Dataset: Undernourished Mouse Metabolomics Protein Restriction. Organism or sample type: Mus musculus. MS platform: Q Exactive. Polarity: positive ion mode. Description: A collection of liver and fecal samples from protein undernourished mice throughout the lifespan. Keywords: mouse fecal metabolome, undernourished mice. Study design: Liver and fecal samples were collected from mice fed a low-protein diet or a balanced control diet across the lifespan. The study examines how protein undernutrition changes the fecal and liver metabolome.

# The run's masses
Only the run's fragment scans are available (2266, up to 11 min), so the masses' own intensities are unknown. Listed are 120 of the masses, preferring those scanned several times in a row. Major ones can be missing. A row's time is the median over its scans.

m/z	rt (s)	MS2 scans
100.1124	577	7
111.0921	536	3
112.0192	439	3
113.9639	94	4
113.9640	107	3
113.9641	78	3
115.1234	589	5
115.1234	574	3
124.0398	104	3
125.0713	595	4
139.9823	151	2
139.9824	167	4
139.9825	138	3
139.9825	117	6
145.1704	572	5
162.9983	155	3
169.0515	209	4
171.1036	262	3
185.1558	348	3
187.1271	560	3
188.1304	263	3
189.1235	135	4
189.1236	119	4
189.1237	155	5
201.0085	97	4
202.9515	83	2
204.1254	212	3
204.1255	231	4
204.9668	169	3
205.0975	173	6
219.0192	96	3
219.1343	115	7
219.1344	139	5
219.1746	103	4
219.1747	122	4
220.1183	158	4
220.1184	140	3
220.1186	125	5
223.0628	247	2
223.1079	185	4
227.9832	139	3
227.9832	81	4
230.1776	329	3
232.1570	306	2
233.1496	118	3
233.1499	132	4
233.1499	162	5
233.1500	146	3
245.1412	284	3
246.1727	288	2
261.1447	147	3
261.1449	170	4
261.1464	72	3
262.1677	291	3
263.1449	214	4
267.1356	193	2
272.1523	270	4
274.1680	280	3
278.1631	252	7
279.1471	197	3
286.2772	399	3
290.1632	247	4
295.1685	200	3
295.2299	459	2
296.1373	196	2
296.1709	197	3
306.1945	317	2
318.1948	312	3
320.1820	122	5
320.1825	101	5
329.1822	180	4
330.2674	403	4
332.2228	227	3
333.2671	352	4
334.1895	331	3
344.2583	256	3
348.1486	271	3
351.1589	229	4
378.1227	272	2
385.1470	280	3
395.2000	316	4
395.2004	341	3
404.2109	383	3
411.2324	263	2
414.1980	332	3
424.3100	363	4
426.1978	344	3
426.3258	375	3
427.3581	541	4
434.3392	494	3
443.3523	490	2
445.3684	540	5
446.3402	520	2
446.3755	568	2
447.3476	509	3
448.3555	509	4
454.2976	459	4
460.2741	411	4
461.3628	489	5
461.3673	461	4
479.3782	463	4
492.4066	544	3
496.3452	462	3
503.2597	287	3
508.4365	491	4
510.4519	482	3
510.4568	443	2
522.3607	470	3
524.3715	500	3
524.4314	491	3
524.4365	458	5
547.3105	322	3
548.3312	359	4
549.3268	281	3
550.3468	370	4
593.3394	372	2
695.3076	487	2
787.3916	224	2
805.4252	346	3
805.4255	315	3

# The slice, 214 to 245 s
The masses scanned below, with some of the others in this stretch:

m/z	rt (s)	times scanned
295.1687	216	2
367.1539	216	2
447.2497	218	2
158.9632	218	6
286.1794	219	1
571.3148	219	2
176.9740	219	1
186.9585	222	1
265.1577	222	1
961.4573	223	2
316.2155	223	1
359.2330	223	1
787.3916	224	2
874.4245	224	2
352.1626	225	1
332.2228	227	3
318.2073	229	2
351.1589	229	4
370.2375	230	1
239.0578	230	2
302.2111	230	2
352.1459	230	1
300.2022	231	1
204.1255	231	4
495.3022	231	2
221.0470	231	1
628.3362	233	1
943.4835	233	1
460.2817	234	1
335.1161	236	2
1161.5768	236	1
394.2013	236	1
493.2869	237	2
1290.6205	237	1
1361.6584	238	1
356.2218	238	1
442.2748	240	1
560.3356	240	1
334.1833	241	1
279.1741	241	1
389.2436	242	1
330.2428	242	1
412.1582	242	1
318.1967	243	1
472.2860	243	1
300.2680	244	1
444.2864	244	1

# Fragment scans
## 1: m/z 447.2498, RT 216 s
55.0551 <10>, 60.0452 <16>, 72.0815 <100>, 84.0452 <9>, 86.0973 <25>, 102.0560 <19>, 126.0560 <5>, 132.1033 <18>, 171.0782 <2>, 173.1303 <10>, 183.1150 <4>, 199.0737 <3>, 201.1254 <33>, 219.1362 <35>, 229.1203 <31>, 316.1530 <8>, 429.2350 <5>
Likely formula C19H34N4O8 ([M+H]+, ion C19H35N4O8+). A better scan would help confirm this. (p = 0.83).
Peak formulas, by exact mass: 429.2350 C19H33N4O7+ (H2O lost); 201.1254 C9H17N2O3+; 173.1303 C8H17N2O2+; 132.1033 C6H14NO2+; 126.0560 C6H8NO2+; 102.0560 C4H8NO2+; 86.0973 C5H12N+; 84.0452 C4H6NO+; 72.0815 C4H10N+; 60.0452 C2H6NO+; 55.0551 C4H7+

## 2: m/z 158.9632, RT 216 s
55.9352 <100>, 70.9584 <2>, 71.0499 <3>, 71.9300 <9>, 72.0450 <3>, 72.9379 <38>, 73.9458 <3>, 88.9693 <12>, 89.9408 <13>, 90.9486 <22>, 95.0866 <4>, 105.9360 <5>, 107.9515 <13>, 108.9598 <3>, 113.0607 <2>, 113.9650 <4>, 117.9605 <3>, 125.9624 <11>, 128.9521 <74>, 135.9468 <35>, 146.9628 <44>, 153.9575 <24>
Likely salt cluster ion. (p = 0.80)

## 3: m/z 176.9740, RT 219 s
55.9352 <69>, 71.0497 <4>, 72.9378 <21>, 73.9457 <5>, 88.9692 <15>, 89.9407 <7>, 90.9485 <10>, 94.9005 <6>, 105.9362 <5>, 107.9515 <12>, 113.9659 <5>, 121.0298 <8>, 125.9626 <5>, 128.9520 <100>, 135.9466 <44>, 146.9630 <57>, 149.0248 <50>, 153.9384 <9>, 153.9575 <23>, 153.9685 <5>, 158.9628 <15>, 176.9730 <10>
Likely inorganic or metal-containing ion. (p = 0.80)

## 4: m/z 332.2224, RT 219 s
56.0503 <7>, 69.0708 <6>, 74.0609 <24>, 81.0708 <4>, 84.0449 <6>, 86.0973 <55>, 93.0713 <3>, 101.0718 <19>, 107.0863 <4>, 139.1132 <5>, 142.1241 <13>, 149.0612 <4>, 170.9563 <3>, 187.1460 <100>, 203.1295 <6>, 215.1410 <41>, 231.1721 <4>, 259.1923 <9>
Likely formula C15H29N3O5 ([M+H]+, ion C15H30N3O5+). A better scan would help confirm this. (p = 0.88).
Candidates for C15H29N3O5 [M+H]+, with the chance of each: Leu-Thr-Val, CC(C)CC(N)C(=O)NC(C(=O)NC(C(=O)O)C(C)C)C(C)O 0.05; Val-Thr-Leu, CC(C)CC(NC(=O)C(NC(=O)C(N)C(C)C)C(C)O)C(=O)O 0.05; something else 0.90
Peak formulas, by exact mass: 259.1923 C14H27O4+ (CH3N3O lost); 215.1410 C10H19N2O3+; 203.1295 C10H19O4+; 187.1460 C9H19N2O2+; 142.1241 C8H16NO+; 139.1132 C9H15O+; 101.0718 C4H9N2O+; 86.0973 C5H12N+; 84.0449 C4H6NO+; 81.0708 C6H9+; 74.0609 C3H8NO+; 69.0708 C5H9+; 56.0503 C3H6N+

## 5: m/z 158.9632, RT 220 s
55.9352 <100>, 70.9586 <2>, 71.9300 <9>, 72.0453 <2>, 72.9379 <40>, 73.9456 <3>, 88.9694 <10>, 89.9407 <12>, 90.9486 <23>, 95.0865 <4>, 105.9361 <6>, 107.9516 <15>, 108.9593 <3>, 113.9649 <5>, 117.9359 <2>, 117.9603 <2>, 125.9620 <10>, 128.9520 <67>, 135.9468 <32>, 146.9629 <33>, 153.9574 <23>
Likely salt cluster ion. (p = 0.80)

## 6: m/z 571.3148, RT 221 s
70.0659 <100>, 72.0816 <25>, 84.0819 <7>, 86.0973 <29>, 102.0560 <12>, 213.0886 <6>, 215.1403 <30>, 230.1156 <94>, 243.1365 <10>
Small ions: 102.0560 C4H8NO2+, 86.0973 C5H12N+, 84.0819 C5H10N+, 72.0816 C4H10N+, 70.0659 C4H8N+. Formula: undetermined. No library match.

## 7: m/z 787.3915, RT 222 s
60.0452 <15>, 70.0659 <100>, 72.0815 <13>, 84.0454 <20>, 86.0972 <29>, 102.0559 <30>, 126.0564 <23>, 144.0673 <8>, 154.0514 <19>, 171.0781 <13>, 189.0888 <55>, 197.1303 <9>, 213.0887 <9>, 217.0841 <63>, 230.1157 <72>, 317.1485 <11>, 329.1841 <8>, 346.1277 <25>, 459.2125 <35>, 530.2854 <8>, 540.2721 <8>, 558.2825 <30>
Likely formula C33H54N8O14 ([M+H]+, ion C33H55N8O14+). A better scan would help confirm this. (p = 0.81).
Peak formulas, by exact mass: 197.1303 C10H17N2O2+; 171.0781 C7H11N2O3+; 154.0514 C7H8NO3+; 144.0673 C6H10NO3+; 126.0564 C6H8NO2+; 102.0559 C4H8NO2+; 86.0972 C5H12N+; 84.0454 C4H6NO+; 72.0815 C4H10N+; 70.0659 C4H8N+; 60.0452 C2H6NO+

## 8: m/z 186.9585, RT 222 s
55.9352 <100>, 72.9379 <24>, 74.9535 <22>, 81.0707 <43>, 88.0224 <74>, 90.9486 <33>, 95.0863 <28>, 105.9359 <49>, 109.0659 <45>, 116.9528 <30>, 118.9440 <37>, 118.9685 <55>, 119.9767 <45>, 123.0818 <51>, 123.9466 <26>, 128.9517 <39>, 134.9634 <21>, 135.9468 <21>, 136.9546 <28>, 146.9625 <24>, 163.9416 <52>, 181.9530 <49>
Likely inorganic or metal-containing ion. (p = 0.80)

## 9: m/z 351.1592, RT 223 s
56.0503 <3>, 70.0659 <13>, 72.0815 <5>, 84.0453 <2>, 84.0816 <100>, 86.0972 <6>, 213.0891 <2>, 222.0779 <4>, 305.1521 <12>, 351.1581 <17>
Mass differences fit CH2O2 to 305.1521. Small ions: 86.0972 C5H12N+, 84.0816 C5H10N+, 70.0659 C4H8N+. Formula candidates: C14H27N2O6S+, score 0.29; C17H23N2O6+, score 0.16; C17H24ClN4O2+, score 0.08. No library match.

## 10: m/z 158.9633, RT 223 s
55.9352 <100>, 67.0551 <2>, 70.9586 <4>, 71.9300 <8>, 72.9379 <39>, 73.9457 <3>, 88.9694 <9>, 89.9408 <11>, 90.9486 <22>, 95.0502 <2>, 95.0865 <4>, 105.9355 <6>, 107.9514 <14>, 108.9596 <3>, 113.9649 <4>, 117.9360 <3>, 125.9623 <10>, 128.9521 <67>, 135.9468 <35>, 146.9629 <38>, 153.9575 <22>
Likely salt cluster ion. (p = 0.80)

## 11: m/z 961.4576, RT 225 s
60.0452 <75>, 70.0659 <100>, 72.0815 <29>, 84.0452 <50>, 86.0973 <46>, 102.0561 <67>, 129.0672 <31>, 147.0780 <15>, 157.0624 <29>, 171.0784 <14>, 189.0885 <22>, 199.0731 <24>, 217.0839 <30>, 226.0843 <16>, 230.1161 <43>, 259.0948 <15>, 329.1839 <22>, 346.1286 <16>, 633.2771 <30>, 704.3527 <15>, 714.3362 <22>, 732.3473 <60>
Tentatively CCC(C)C(NC(=O)C(CCC(=O)O)NC(=O)C(CCC(=O)O)NC(=O)C(CO)NC(=O)C(CO)NC(=O)C(N)CO)C(=O)NC(C(=O)N1CCCC1C(=O)NC(CC(N)=O)C(=O)O)C(C)C or a related isomer (C39H64N10O18, [M+H]+). (p = 0.50). Class: Carboxylic acids and derivatives. A better scan would help confirm this.
Peak formulas, by exact mass: 171.0784 C7H11N2O3+; 157.0624 C6H9N2O3+; 147.0780 C5H11N2O3+; 129.0672 C5H9N2O2+; 102.0561 C4H8NO2+; 86.0973 C5H12N+; 84.0452 C4H6NO+; 72.0815 C4H10N+; 70.0659 C4H8N+; 60.0452 C2H6NO+

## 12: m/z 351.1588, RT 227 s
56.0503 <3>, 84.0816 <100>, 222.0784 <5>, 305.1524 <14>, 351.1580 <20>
Mass differences fit CH2O2 to 305.1524. Small ions: 84.0816 C5H10N+. Formula candidates: C17H23N2O6+, score 0.21; C14H27N2O6S+, score 0.20; C17H24ClN4O2+, score 0.11. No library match.

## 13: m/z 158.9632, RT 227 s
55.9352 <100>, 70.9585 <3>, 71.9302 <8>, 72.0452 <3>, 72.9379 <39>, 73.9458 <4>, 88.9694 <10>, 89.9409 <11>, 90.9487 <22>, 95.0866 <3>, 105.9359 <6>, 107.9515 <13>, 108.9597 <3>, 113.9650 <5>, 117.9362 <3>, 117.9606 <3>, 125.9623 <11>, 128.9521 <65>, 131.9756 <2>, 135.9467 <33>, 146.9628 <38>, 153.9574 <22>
Likely salt cluster ion. (p = 0.80)

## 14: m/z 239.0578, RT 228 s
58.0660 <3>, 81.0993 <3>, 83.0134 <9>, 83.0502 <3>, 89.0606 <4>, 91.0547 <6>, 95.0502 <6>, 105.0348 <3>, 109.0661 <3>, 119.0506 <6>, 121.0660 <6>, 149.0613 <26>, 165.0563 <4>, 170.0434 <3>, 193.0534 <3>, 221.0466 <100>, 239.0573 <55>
Likely formula C11H10O6 ([M+H]+, ion C11H11O6+). A better scan would help confirm this. (p = 0.83).
Peak formulas, by exact mass: 239.0573 C11H11O6+ (precursor); 221.0466 C11H9O5+ (H2O lost); 149.0613 C9H9O2+ (C2H2O4 lost); 121.0660 C8H9O+; 119.0506 C8H7O+; 95.0502 C6H7O+; 91.0547 C7H7+; 83.0134 C4H3O2+

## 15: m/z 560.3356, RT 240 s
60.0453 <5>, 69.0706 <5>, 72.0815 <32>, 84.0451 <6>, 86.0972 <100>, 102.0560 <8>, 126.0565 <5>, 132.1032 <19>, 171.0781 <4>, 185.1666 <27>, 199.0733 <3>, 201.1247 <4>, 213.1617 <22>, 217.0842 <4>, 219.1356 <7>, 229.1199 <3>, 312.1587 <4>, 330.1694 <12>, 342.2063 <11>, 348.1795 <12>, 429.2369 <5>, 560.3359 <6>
Likely formula C25H45N5O9 ([M+H]+, ion C25H46N5O9+). (p = 0.84). Class: Carboxylic acids and derivatives. A better scan would help confirm this.
Peak formulas, by exact mass: 560.3359 C25H46N5O9+ (precursor); 348.1795 C14H26N3O7+; 342.2063 C16H28N3O5+; 330.1694 C14H24N3O6+; 219.1356 C9H19N2O4+; 213.1617 C11H21N2O2+; 185.1666 C10H21N2O+; 132.1032 C6H14NO2+; 126.0565 C6H8NO2+; 102.0560 C4H8NO2+; 86.0972 C5H12N+; 84.0451 C4H6NO+; 72.0815 C4H10N+; 69.0706 C5H9+; 60.0453 C2H6NO+

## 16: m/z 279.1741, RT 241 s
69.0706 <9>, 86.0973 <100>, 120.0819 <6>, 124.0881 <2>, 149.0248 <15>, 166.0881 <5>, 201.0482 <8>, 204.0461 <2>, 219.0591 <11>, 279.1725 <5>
Tentatively H-Ile-Phe, CCC(C)C(N)C(=O)NC(Cc1ccccc1)C(=O)O or a related isomer (C15H22N2O3, [M+H]+). A better scan would help confirm this. (p = 0.62).
Candidates for C15H22N2O3 [M+H]+, with the chance of each: H-Ile-Phe, CCC(C)C(N)C(=O)NC(Cc1ccccc1)C(=O)O 0.22; H-Leu-Phe-OH, CC(C)CC(N)C(=O)NC(Cc1ccccc1)C(=O)O 0.14; something else 0.64
Peak formulas, by exact mass: 279.1725 C15H23N2O3+ (precursor); 166.0881 C9H12NO2+; 149.0248 C8H5O3+; 120.0819 C8H10N+; 86.0973 C5H12N+; 69.0706 C5H9+

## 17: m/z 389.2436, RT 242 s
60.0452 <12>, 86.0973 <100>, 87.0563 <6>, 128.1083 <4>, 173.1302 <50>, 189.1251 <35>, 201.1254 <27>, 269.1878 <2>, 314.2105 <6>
Likely formula C17H32N4O6 ([M+H]+, ion C17H33N4O6+). (p = 0.90). Class: Polypeptides.
Peak formulas, by exact mass: 314.2105 C15H28N3O4+ (C2H5NO2 lost); 201.1254 C9H17N2O3+; 189.1251 C8H17N2O3+; 173.1302 C8H17N2O2+; 128.1083 C7H14NO+; 87.0563 C3H7N2O+; 86.0973 C5H12N+; 60.0452 C2H6NO+

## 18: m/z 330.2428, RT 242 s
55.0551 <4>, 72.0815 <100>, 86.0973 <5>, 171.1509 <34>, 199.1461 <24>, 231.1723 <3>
Likely formula C16H31N3O4 ([M+H]+, ion C16H32N3O4+). A better scan would help confirm this. (p = 0.75).
Peak formulas, by exact mass: 199.1461 C10H19N2O2+; 171.1509 C9H19N2O+; 86.0973 C5H12N+; 72.0815 C4H10N+; 55.0551 C4H7+

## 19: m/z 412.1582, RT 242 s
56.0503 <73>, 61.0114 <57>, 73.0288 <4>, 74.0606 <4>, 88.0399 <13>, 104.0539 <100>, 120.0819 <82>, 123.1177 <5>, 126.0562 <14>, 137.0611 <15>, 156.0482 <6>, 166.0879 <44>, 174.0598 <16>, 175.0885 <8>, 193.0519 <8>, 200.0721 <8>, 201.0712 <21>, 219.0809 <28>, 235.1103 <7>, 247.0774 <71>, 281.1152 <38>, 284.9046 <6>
Tentatively Met-Asp-Phe, CSCCC(N)C(=O)NC(CC(=O)O)C(=O)NC(Cc1ccccc1)C(=O)O or a related isomer (C18H25N3O6S, [M+H]+). A better scan would help confirm this. (p = 0.62).
Peak formulas, by exact mass: 174.0598 C7H12NO2S+; 166.0879 C9H12NO2+; 156.0482 C7H10NOS+; 137.0611 C8H9O2+; 126.0562 C6H8NO2+; 123.1177 C9H15+; 120.0819 C8H10N+; 104.0539 C4H10NS+; 88.0399 C3H6NO2+; 74.0606 C3H8NO+; 73.0288 C3H5O2+; 61.0114 C2H5S+; 56.0503 C3H6N+

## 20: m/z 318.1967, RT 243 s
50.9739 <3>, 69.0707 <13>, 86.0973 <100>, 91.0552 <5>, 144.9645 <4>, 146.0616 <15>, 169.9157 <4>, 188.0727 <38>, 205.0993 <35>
Small ions: 86.0973 C5H12N+, 69.0707 C5H9+. Formula: undetermined. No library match.

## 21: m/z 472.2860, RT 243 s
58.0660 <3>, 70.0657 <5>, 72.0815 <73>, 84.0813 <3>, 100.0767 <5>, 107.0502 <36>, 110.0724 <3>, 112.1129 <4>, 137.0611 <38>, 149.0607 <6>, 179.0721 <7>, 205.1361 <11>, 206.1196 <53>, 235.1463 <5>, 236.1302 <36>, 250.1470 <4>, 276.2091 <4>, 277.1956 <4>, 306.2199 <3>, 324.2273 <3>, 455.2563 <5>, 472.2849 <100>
Likely formula C26H37N3O5 ([M+H]+, ion C26H38N3O5+). (p = 0.87). Class: Phenols. A better scan would help confirm this.
Candidates for C26H37N3O5 [M+H]+, with the chance of each: COc1cc(CCC(=O)NCCCN(CCCCN)C(=O)CCc2ccc(O)cc2)ccc1O (in silico) 0.10; COc1cc(CCC(=O)N(CCCCN)CCCNC(=O)CCc2ccc(O)cc2)ccc1O (in silico) 0.04; something else 0.86
Peak formulas, by exact mass: 472.2849 C26H38N3O5+ (precursor); 455.2563 C26H35N2O5+ (NH3 lost); 324.2273 C17H30N3O3+; 277.1956 C21H25+; 276.2091 C16H26N3O+; 236.1302 C13H18NO3+; 206.1196 C12H16NO2+; 205.1361 C12H17N2O+; 179.0721 C10H11O3+; 149.0607 C9H9O2+; 137.0611 C8H9O2+; 112.1129 C7H14N+; 110.0724 C5H8N3+; 107.0502 C7H7O+; 100.0767 C5H10NO+; 84.0813 C5H10N+; 72.0815 C4H10N+; 70.0657 C4H8N+; 58.0660 C3H8N+

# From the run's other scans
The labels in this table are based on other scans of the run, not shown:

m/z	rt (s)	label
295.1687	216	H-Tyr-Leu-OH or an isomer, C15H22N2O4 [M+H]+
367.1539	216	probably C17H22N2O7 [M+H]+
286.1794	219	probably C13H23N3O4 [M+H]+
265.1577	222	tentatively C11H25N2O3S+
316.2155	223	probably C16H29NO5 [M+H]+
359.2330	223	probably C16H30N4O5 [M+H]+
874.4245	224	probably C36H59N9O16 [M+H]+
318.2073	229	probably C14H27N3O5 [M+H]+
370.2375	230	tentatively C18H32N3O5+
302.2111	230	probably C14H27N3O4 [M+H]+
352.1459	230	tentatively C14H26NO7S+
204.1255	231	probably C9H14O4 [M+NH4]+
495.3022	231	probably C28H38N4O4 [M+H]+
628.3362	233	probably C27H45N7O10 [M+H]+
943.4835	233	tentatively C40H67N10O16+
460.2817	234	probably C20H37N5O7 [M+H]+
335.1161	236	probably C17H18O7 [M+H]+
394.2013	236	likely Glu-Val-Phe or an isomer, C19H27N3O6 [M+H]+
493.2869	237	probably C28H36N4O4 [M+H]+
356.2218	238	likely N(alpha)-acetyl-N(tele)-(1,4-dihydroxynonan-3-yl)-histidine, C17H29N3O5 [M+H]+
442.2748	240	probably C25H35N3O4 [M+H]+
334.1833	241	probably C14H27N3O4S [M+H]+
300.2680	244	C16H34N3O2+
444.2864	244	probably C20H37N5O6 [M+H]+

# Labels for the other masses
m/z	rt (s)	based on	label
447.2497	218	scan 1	probably C19H34N4O8 [M+H]+
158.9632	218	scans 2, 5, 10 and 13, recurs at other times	probably a salt cluster ion (perhaps background, or a peak's tail)
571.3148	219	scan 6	unknown
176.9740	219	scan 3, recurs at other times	probably an inorganic or metal-containing ion (perhaps background, or a peak's tail)
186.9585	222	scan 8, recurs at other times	probably an inorganic or metal-containing ion (perhaps background, or a peak's tail)
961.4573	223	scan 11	tentatively CCC(C)C(NC(=O)C(CCC(=O)O)NC(=O)C(CCC(=O)O)NC(=O)C(CO)NC(=O)C(CO)NC(=O)C(N)CO)C(=O)NC(C(=O)N1CCCC1C(=O)NC(CC(N)=O)C(=O)O)C(C)C or an isomer, C39H64N10O18 [M+H]+
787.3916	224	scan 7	probably C33H54N8O14 [M+H]+
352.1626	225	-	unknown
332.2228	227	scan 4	probably C15H29N3O5 [M+H]+
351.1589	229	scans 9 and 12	unknown
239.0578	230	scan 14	probably C11H10O6 [M+H]+
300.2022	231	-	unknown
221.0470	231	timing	probably [M+H-H2O]+ of the molecule that gives 239.0578 (C11H10O6)
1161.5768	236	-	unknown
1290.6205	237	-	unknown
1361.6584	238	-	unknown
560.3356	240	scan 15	probably C25H45N5O9 [M+H]+
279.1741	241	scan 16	tentatively H-Ile-Phe or an isomer, C15H22N2O3 [M+H]+
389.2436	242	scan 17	probably C17H32N4O6 [M+H]+
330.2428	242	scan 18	probably C16H31N3O4 [M+H]+
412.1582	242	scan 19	tentatively Met-Asp-Phe or an isomer, C18H25N3O6S [M+H]+
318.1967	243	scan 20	unknown
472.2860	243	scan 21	probably C26H37N3O5 [M+H]+

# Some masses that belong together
- At 230 s, 2 masses probably come from one molecule, C11H10O6: 239.0578 [M+H]+ and 221.0470 [M+H-H2O]+.